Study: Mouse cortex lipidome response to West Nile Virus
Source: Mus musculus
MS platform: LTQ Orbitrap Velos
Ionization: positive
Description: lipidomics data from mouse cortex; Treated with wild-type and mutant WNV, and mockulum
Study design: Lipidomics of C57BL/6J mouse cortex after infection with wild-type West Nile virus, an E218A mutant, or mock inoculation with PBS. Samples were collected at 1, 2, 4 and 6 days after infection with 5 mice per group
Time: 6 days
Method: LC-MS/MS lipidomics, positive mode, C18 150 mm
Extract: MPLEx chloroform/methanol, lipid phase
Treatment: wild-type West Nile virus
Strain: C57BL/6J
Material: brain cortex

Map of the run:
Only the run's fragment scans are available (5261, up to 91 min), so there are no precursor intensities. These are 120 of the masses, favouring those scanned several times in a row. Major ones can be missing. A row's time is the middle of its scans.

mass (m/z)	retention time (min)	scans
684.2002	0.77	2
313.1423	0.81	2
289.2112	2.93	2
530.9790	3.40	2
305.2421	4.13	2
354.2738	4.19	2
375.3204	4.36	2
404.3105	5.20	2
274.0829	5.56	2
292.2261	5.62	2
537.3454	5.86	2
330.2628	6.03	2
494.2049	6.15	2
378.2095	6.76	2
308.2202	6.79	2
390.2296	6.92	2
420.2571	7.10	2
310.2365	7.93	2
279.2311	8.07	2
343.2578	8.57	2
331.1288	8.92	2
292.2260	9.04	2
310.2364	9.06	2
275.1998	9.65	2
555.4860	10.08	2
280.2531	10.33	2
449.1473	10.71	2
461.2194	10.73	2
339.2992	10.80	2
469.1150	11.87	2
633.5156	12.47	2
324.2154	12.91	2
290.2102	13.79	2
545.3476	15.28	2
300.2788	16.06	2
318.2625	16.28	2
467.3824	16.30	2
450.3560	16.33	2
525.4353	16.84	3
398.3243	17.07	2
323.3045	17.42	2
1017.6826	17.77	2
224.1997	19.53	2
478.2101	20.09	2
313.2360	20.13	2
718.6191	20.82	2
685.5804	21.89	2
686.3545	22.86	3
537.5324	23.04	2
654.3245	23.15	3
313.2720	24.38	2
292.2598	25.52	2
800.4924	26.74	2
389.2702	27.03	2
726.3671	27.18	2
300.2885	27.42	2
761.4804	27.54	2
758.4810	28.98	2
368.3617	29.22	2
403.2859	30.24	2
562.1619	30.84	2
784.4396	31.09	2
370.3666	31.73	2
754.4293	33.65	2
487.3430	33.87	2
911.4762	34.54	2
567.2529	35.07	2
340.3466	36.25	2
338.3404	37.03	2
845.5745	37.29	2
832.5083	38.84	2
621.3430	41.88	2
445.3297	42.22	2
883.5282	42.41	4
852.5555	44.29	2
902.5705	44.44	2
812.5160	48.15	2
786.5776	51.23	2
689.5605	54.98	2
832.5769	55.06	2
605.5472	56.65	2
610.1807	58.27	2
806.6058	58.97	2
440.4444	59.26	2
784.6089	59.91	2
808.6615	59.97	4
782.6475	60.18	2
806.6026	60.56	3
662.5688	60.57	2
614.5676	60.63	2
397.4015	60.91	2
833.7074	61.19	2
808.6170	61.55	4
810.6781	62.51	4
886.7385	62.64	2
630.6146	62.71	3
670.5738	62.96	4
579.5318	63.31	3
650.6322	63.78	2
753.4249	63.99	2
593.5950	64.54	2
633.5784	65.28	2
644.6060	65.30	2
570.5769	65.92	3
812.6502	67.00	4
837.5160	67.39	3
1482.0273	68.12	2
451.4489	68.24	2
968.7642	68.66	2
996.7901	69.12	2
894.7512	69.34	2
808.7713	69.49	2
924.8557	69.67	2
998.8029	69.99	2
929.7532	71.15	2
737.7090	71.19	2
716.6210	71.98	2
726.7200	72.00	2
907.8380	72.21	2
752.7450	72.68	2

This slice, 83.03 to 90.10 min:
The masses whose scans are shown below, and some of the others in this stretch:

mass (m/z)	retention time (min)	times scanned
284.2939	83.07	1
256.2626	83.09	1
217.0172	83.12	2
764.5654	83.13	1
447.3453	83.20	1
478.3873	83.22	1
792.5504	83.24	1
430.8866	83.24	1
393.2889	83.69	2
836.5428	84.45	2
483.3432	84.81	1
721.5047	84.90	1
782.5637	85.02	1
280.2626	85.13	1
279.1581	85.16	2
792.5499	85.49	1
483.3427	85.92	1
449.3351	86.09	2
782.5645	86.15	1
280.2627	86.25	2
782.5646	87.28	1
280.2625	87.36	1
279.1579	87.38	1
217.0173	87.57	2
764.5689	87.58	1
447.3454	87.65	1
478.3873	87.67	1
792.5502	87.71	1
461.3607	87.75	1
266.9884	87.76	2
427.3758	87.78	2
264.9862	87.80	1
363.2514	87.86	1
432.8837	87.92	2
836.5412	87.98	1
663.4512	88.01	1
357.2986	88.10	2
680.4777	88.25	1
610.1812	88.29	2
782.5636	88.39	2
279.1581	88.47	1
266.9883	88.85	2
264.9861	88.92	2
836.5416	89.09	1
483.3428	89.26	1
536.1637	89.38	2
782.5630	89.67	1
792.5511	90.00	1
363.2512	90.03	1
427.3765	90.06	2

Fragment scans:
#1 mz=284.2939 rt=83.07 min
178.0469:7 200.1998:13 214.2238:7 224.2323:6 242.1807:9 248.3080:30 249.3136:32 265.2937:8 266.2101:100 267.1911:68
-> Tentative composition C18H38NO+.

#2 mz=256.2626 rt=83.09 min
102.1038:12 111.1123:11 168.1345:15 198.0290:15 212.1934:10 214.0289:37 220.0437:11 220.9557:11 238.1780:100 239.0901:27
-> Tentative composition C16H34NO+. Much of the strong signal is not assigned to this ion.

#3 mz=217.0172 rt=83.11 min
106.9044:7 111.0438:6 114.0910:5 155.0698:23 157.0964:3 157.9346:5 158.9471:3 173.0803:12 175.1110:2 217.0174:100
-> Unassigned.

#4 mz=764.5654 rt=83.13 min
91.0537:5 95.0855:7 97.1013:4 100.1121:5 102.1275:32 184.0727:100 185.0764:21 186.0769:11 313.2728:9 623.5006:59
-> Fragments with one fitting formula: 102.1275 C6H16N+, 100.1121 C6H14N+, 95.0855 C7H11+, 91.0537 C7H7+.

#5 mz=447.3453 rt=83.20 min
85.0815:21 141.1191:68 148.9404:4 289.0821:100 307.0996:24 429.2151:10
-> Tentative composition C28H47O4+. This scan alone may not settle the call. Much of the strong signal is not assigned to this ion.

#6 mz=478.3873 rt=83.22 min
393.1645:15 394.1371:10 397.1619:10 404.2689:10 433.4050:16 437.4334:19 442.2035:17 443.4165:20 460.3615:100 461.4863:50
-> Tentative composition C29H52NO4+.

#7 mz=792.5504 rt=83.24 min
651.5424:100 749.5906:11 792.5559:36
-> Composition C45H79NO8P+; not identified further. This scan alone may not settle the call.

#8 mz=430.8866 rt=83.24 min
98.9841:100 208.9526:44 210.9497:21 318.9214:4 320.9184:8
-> Likely inorganic or metal-containing ion. Confidence 0.80.

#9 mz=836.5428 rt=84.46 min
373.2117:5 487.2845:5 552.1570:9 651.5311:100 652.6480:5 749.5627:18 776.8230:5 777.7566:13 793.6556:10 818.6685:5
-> PS 40:6, C46H78NO10P, [M+H]+; phosphatidylserine by its class-specific fragments.
Peaks: 373.2117: C19H34O5P+

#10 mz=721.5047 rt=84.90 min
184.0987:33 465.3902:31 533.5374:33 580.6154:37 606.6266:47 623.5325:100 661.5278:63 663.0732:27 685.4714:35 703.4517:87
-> Mass differences fit H3PO4 to 623.5325.

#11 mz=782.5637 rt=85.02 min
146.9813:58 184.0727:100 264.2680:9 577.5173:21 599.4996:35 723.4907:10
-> Composition C42H82NNaO8P+; not identified further. Confidence 0.97.
Peaks: 146.9813: C2H5NaO4P+; 264.2680: C18H34N+; 723.4907: C39H73NaO8P+ (loss of C3H9N)

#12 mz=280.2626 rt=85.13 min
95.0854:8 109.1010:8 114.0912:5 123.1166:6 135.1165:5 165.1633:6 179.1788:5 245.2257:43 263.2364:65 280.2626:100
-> Composition C18H34NO+; not identified further. Confidence 1.00.
Peaks: 95.0854: C7H11+; 109.1010: C8H13+; 114.0912: C6H12NO+; 123.1166: C9H15+; 135.1165: C10H15+; 165.1633: C12H21+; 179.1788: C13H23+; 245.2257: C18H29+ (loss of H2O + NH3); 263.2364: C18H31O+ (loss of NH3); 280.2626: precursor

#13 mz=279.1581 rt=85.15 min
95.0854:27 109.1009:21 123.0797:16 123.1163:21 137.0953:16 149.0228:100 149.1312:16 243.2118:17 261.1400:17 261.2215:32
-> Likely formula C16H22O4 ([M+H]+, ion C16H23O4+). Confidence 0.92. Likely class: Benzene and substituted derivatives.
Peaks: 95.0854: C7H11+; 109.1009: C8H13+; 123.0797: C8H11O+; 123.1163: C9H15+; 137.0953: C9H13O+; 149.0228: C8H5O3+; 149.1312: C11H17+

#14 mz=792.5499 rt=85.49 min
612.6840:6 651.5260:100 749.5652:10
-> Composition C45H79NO8P+; not identified further. Confidence 1.00.

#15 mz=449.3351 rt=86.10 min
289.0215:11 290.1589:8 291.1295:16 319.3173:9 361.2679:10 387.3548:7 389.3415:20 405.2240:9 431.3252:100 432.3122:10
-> Composition C26H45N2O4+; not identified further. Confidence 0.95.
Peaks: 431.3252: C26H43N2O3+ (loss of H2O); 432.3122: C26H42NO4+ (loss of NH3)

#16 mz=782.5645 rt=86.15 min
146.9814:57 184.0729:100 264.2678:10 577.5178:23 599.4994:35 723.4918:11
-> Composition C42H82NNaO8P+; not identified further. Confidence 0.97.
Peaks: 146.9814: C2H5NaO4P+; 264.2678: C18H34N+; 723.4918: C39H73NaO8P+ (loss of C3H9N)

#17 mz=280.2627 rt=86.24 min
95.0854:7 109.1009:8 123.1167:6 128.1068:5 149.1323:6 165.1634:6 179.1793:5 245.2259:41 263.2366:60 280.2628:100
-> Composition C18H34NO+; not identified further. Confidence 1.00.
Peaks: 95.0854: C7H11+; 109.1009: C8H13+; 123.1167: C9H15+; 128.1068: C7H14NO+; 149.1323: C11H17+; 165.1634: C12H21+; 179.1793: C13H23+; 245.2259: C18H29+ (loss of H2O + NH3); 263.2366: C18H31O+ (loss of NH3); 280.2628: precursor

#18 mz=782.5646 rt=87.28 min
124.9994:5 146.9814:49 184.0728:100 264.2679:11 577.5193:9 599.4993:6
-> Composition C42H82NNaO8P+; not identified further. Confidence 0.97. Likely class: Glycerophospholipids.
Peaks: 146.9814: C2H5NaO4P+; 264.2679: C18H34N+; 577.5193: C37H69O4+

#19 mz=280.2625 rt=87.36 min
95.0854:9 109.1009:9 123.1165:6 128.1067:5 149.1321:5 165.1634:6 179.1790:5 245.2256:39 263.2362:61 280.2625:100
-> Composition C18H34NO+; not identified further. Confidence 1.00.
Peaks: 95.0854: C7H11+; 109.1009: C8H13+; 123.1165: C9H15+; 128.1067: C7H14NO+; 149.1321: C11H17+; 165.1634: C12H21+; 179.1790: C13H23+; 245.2256: C18H29+ (loss of H2O + NH3); 263.2362: C18H31O+ (loss of NH3); 280.2625: precursor

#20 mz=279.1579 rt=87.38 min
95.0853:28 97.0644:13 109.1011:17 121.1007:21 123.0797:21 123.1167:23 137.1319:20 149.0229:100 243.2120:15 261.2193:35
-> Likely formula C16H22O4 ([M+H]+, ion C16H23O4+). Confidence 0.94. Likely class: Benzene and substituted derivatives.
Peaks: 95.0853: C7H11+; 97.0644: C6H9O+; 109.1011: C8H13+; 121.1007: C9H13+; 123.0797: C8H11O+; 123.1167: C9H15+; 137.1319: C10H17+; 149.0229: C8H5O3+

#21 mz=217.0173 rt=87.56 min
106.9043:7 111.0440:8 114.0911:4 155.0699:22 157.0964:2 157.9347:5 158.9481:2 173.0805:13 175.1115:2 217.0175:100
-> Fragments with one fitting formula: 111.0440 C6H7O2+.

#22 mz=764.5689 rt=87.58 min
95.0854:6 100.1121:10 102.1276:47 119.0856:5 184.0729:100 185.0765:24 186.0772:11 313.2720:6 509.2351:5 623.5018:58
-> Fragments with one fitting formula: 102.1276 C6H16N+, 100.1121 C6H14N+, 95.0854 C7H11+.

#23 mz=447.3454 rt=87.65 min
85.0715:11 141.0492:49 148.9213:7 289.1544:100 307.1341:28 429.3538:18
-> Tentative composition C28H47O4+. This scan alone may not settle the call. Much of the strong signal is not assigned to this ion.

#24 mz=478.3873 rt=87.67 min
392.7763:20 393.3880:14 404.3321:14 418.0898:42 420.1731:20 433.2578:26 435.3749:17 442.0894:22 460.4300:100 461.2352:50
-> Tentative composition C29H52NO4+. Much of the strong signal is not assigned to this ion.

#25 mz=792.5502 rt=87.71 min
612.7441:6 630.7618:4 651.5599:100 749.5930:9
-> Tentative composition C45H79NO8P+. This scan alone may not settle the call. Confidence 0.79.

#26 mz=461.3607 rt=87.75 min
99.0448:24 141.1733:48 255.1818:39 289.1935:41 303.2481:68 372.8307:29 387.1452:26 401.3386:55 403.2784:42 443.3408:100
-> Tentative composition C29H49O4+. This scan alone may not settle the call. Much of the strong signal is not assigned to this ion.

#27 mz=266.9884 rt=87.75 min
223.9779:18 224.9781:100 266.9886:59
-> Likely inorganic or metal-containing ion. Confidence 0.80.

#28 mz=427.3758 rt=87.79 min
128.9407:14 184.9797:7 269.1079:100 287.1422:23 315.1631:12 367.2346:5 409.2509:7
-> Composition C26H51O4+; not identified further. This scan alone may not settle the call. Much of the strong signal is not assigned to this ion.

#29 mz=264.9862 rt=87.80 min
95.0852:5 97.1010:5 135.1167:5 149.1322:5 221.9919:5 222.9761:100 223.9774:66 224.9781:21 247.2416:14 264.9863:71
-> Mass differences fit C2H2O to 222.9761.

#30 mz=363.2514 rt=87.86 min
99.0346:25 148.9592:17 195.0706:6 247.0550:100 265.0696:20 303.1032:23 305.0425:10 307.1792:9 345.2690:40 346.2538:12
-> Composition C22H35O4+; not identified further. This scan alone may not settle the call. Much of the strong signal is not assigned to this ion.

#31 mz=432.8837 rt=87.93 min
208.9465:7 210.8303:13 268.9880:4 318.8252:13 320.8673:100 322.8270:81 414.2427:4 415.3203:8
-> Likely inorganic or metal-containing ion. This scan alone may not settle the call. Confidence 0.78.

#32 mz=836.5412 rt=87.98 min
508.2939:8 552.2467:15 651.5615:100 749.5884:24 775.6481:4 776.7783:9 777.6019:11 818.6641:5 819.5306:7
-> Tentative composition C46H79NO10P+. This scan alone may not settle the call. Confidence 0.70.
Peaks: 552.2467: C28H41O9P+•

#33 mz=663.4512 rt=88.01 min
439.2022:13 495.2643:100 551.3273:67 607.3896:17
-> Likely Tris(2,4-di-tert-butylphenyl)phosphate, CC(C)(C)c1ccc(OP(=O)(Oc2ccc(C(C)(C)C)cc2C(C)(C)C)Oc2ccc(C(C)(C)C)cc2C(C)(C)C)c(C(C)(C)C)c1 (C42H63O4P, [M+H]+). Confidence 0.80. Likely class: Organic phosphoric acids and derivatives.
Peaks: 439.2022: C26H32O4P+; 495.2643: C30H40O4P+; 551.3273: C34H48O4P+; 607.3896: C38H56O4P+ (loss of C4H8)
Possible structures for C42H63O4P [M+H]+ (probability): 0.80 Tris(2,4-di-tert-butylphenyl)phosphate, CC(C)(C)c1ccc(OP(=O)(Oc2ccc(C(C)(C)C)cc2C(C)(C)C)Oc2ccc(C(C)(C)C)cc2C(C)(C)C)c(C(C)(C)C)c1; 0.04 tris(3,5-ditert-butylphenyl) phosphate, CC(C)(C)c1cc(OP(=O)(Oc2cc(C(C)(C)C)cc(C(C)(C)C)c2)Oc2cc(C(C)(C)C)cc(C(C)(C)C)c2)cc(C(C)(C)C)c1; 0.16 something else

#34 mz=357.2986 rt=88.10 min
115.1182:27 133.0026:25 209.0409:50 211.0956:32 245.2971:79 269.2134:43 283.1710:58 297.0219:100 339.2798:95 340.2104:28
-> Tentative composition C21H41O4+. This scan alone may not settle the call. Much of the strong signal is not assigned to this ion.

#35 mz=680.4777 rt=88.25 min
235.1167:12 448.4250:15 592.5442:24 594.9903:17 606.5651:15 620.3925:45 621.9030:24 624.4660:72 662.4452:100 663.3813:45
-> Tentative composition C42H67NO4P+. Another ion of the same compound would help confirm this.

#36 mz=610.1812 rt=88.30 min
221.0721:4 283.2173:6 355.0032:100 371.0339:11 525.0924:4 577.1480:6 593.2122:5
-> Likely siloxane background ion. This scan alone may not settle the call. Confidence 0.93.

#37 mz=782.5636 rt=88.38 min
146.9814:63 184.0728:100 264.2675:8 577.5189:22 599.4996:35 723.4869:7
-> Composition C42H82NNaO8P+; not identified further. Confidence 0.97.
Peaks: 146.9814: C2H5NaO4P+; 264.2675: C18H34N+; 577.5189: C37H69O4+

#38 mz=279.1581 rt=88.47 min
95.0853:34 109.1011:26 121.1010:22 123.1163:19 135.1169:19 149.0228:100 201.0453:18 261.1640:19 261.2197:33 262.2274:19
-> Likely formula C16H22O4 ([M+H]+, ion C16H23O4+). Confidence 0.93.
Peaks: 95.0853: C7H11+; 109.1011: C8H13+; 121.1010: C9H13+; 123.1163: C9H15+; 135.1169: C10H15+; 149.0228: C8H5O3+

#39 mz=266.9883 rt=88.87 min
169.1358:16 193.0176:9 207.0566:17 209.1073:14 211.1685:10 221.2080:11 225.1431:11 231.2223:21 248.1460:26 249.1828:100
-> Likely inorganic or metal-containing ion. This scan alone may not settle the call. Confidence 0.78.

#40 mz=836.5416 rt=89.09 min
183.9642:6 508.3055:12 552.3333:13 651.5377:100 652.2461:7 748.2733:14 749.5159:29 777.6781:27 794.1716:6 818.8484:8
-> PS 40:6, C46H78NO10P, [M+H]+; phosphatidylserine by its class-specific fragments.
Peaks: 183.9642: C2H3NO7P+

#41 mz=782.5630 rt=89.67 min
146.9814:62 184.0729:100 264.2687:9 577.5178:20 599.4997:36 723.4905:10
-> Composition C42H82NNaO8P+; not identified further. Confidence 0.97.
Peaks: 146.9814: C2H5NaO4P+; 264.2687: C18H34N+; 723.4905: C39H73NaO8P+ (loss of C3H9N)

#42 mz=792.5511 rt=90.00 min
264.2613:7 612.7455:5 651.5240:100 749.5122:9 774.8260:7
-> Composition C45H79NO8P+; not identified further. Confidence 0.90.
Peaks: 749.5122: C43H74O8P+ (loss of C2H5N)

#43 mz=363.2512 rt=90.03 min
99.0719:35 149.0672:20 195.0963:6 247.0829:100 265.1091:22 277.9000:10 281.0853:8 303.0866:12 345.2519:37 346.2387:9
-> Tentative composition C22H35O4+. This scan alone may not settle the call. Much of the strong signal is not assigned to this ion.

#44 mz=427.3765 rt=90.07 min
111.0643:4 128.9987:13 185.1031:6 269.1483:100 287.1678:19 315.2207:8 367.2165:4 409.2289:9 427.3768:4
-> Composition C26H51O4+; not identified further. This scan alone may not settle the call. Much of the strong signal is not assigned to this ion.

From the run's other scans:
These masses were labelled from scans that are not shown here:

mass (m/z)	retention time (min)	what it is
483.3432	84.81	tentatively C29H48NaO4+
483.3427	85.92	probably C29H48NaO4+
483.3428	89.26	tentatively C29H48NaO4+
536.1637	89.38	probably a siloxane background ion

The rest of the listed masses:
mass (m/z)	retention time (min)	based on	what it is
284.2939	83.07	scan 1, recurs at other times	tentatively C18H38NO+ (perhaps background, or a peak's tail)
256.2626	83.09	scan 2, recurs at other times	tentatively C16H34NO+ (the spectrum may be mixed) (perhaps background, or a peak's tail)
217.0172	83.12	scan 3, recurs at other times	not assigned (perhaps background, or a peak's tail)
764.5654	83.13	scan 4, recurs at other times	not assigned (perhaps background, or a peak's tail)
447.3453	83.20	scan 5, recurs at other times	tentatively C28H47O4+ (the spectrum may be mixed) (perhaps background, or a peak's tail)
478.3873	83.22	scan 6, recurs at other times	tentatively C29H52NO4+ (perhaps background, or a peak's tail)
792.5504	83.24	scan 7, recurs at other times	probably C45H79NO8P+ (perhaps background, or a peak's tail)
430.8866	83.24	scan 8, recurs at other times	probably an inorganic or metal-containing ion (perhaps background, or a peak's tail)
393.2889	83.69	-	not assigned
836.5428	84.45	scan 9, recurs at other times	PS 40:6, C46H78NO10P [M+H]+ (perhaps background, or a peak's tail)
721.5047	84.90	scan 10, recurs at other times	not assigned (perhaps background, or a peak's tail)
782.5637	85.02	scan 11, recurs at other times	C42H82NNaO8P+ (perhaps background, or a peak's tail)
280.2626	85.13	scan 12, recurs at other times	C18H34NO+ (perhaps background, or a peak's tail)
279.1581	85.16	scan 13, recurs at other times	probably C16H22O4 [M+H]+ (perhaps background, or a peak's tail)
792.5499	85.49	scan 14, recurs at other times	C45H79NO8P+ (perhaps background, or a peak's tail)
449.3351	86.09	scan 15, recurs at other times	C26H45N2O4+ (perhaps background, or a peak's tail)
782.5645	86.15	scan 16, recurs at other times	C42H82NNaO8P+ (perhaps background, or a peak's tail)
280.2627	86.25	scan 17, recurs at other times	C18H34NO+ (perhaps background, or a peak's tail)
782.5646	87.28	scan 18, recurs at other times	C42H82NNaO8P+ (perhaps background, or a peak's tail)
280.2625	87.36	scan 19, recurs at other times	C18H34NO+ (perhaps background, or a peak's tail)
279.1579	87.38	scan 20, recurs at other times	probably C16H22O4 [M+H]+ (perhaps background, or a peak's tail)
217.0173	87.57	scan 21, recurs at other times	not assigned (perhaps background, or a peak's tail)
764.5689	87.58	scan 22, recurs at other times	not assigned (perhaps background, or a peak's tail)
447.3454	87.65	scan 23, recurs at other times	tentatively C28H47O4+ (the spectrum may be mixed) (perhaps background, or a peak's tail)
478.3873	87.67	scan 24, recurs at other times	tentatively C29H52NO4+ (the spectrum may be mixed) (perhaps background, or a peak's tail)
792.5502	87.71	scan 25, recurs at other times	tentatively C45H79NO8P+ (perhaps background, or a peak's tail)
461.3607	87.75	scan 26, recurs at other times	tentatively C29H49O4+ (the spectrum may be mixed) (perhaps background, or a peak's tail)
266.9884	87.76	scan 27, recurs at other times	probably an inorganic or metal-containing ion (perhaps background, or a peak's tail)
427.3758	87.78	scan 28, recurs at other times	probably C26H51O4+ (the spectrum may be mixed) (perhaps background, or a peak's tail)
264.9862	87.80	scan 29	not assigned
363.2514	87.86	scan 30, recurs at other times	probably C22H35O4+ (the spectrum may be mixed) (perhaps background, or a peak's tail)
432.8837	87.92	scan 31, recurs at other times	probably an inorganic or metal-containing ion (perhaps background, or a peak's tail)
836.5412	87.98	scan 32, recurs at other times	tentatively C46H79NO10P+ (perhaps background, or a peak's tail)
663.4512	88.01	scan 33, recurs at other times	likely Tris(2,4-di-tert-butylphenyl)phosphate, C42H63O4P [M+H]+, usually a lab contaminant (perhaps background, or a peak's tail)
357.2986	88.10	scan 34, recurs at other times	tentatively C21H41O4+ (the spectrum may be mixed) (perhaps background, or a peak's tail)
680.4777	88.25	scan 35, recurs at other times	tentatively C42H67NO4P+ (perhaps background, or a peak's tail)
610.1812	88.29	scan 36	probably a siloxane background ion
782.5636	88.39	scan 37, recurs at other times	C42H82NNaO8P+ (perhaps background, or a peak's tail)
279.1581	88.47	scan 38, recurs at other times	probably C16H22O4 [M+H]+ (perhaps background, or a peak's tail)
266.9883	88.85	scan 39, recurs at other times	probably an inorganic or metal-containing ion (perhaps background, or a peak's tail)
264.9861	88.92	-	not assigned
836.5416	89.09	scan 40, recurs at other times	PS 40:6, C46H78NO10P [M+H]+ (perhaps background, or a peak's tail)
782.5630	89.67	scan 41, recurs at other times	C42H82NNaO8P+ (perhaps background, or a peak's tail)
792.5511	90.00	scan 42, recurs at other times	C45H79NO8P+ (perhaps background, or a peak's tail)
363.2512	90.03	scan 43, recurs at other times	tentatively C22H35O4+ (the spectrum may be mixed) (perhaps background, or a peak's tail)
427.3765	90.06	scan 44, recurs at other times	probably C26H51O4+ (the spectrum may be mixed) (perhaps background, or a peak's tail)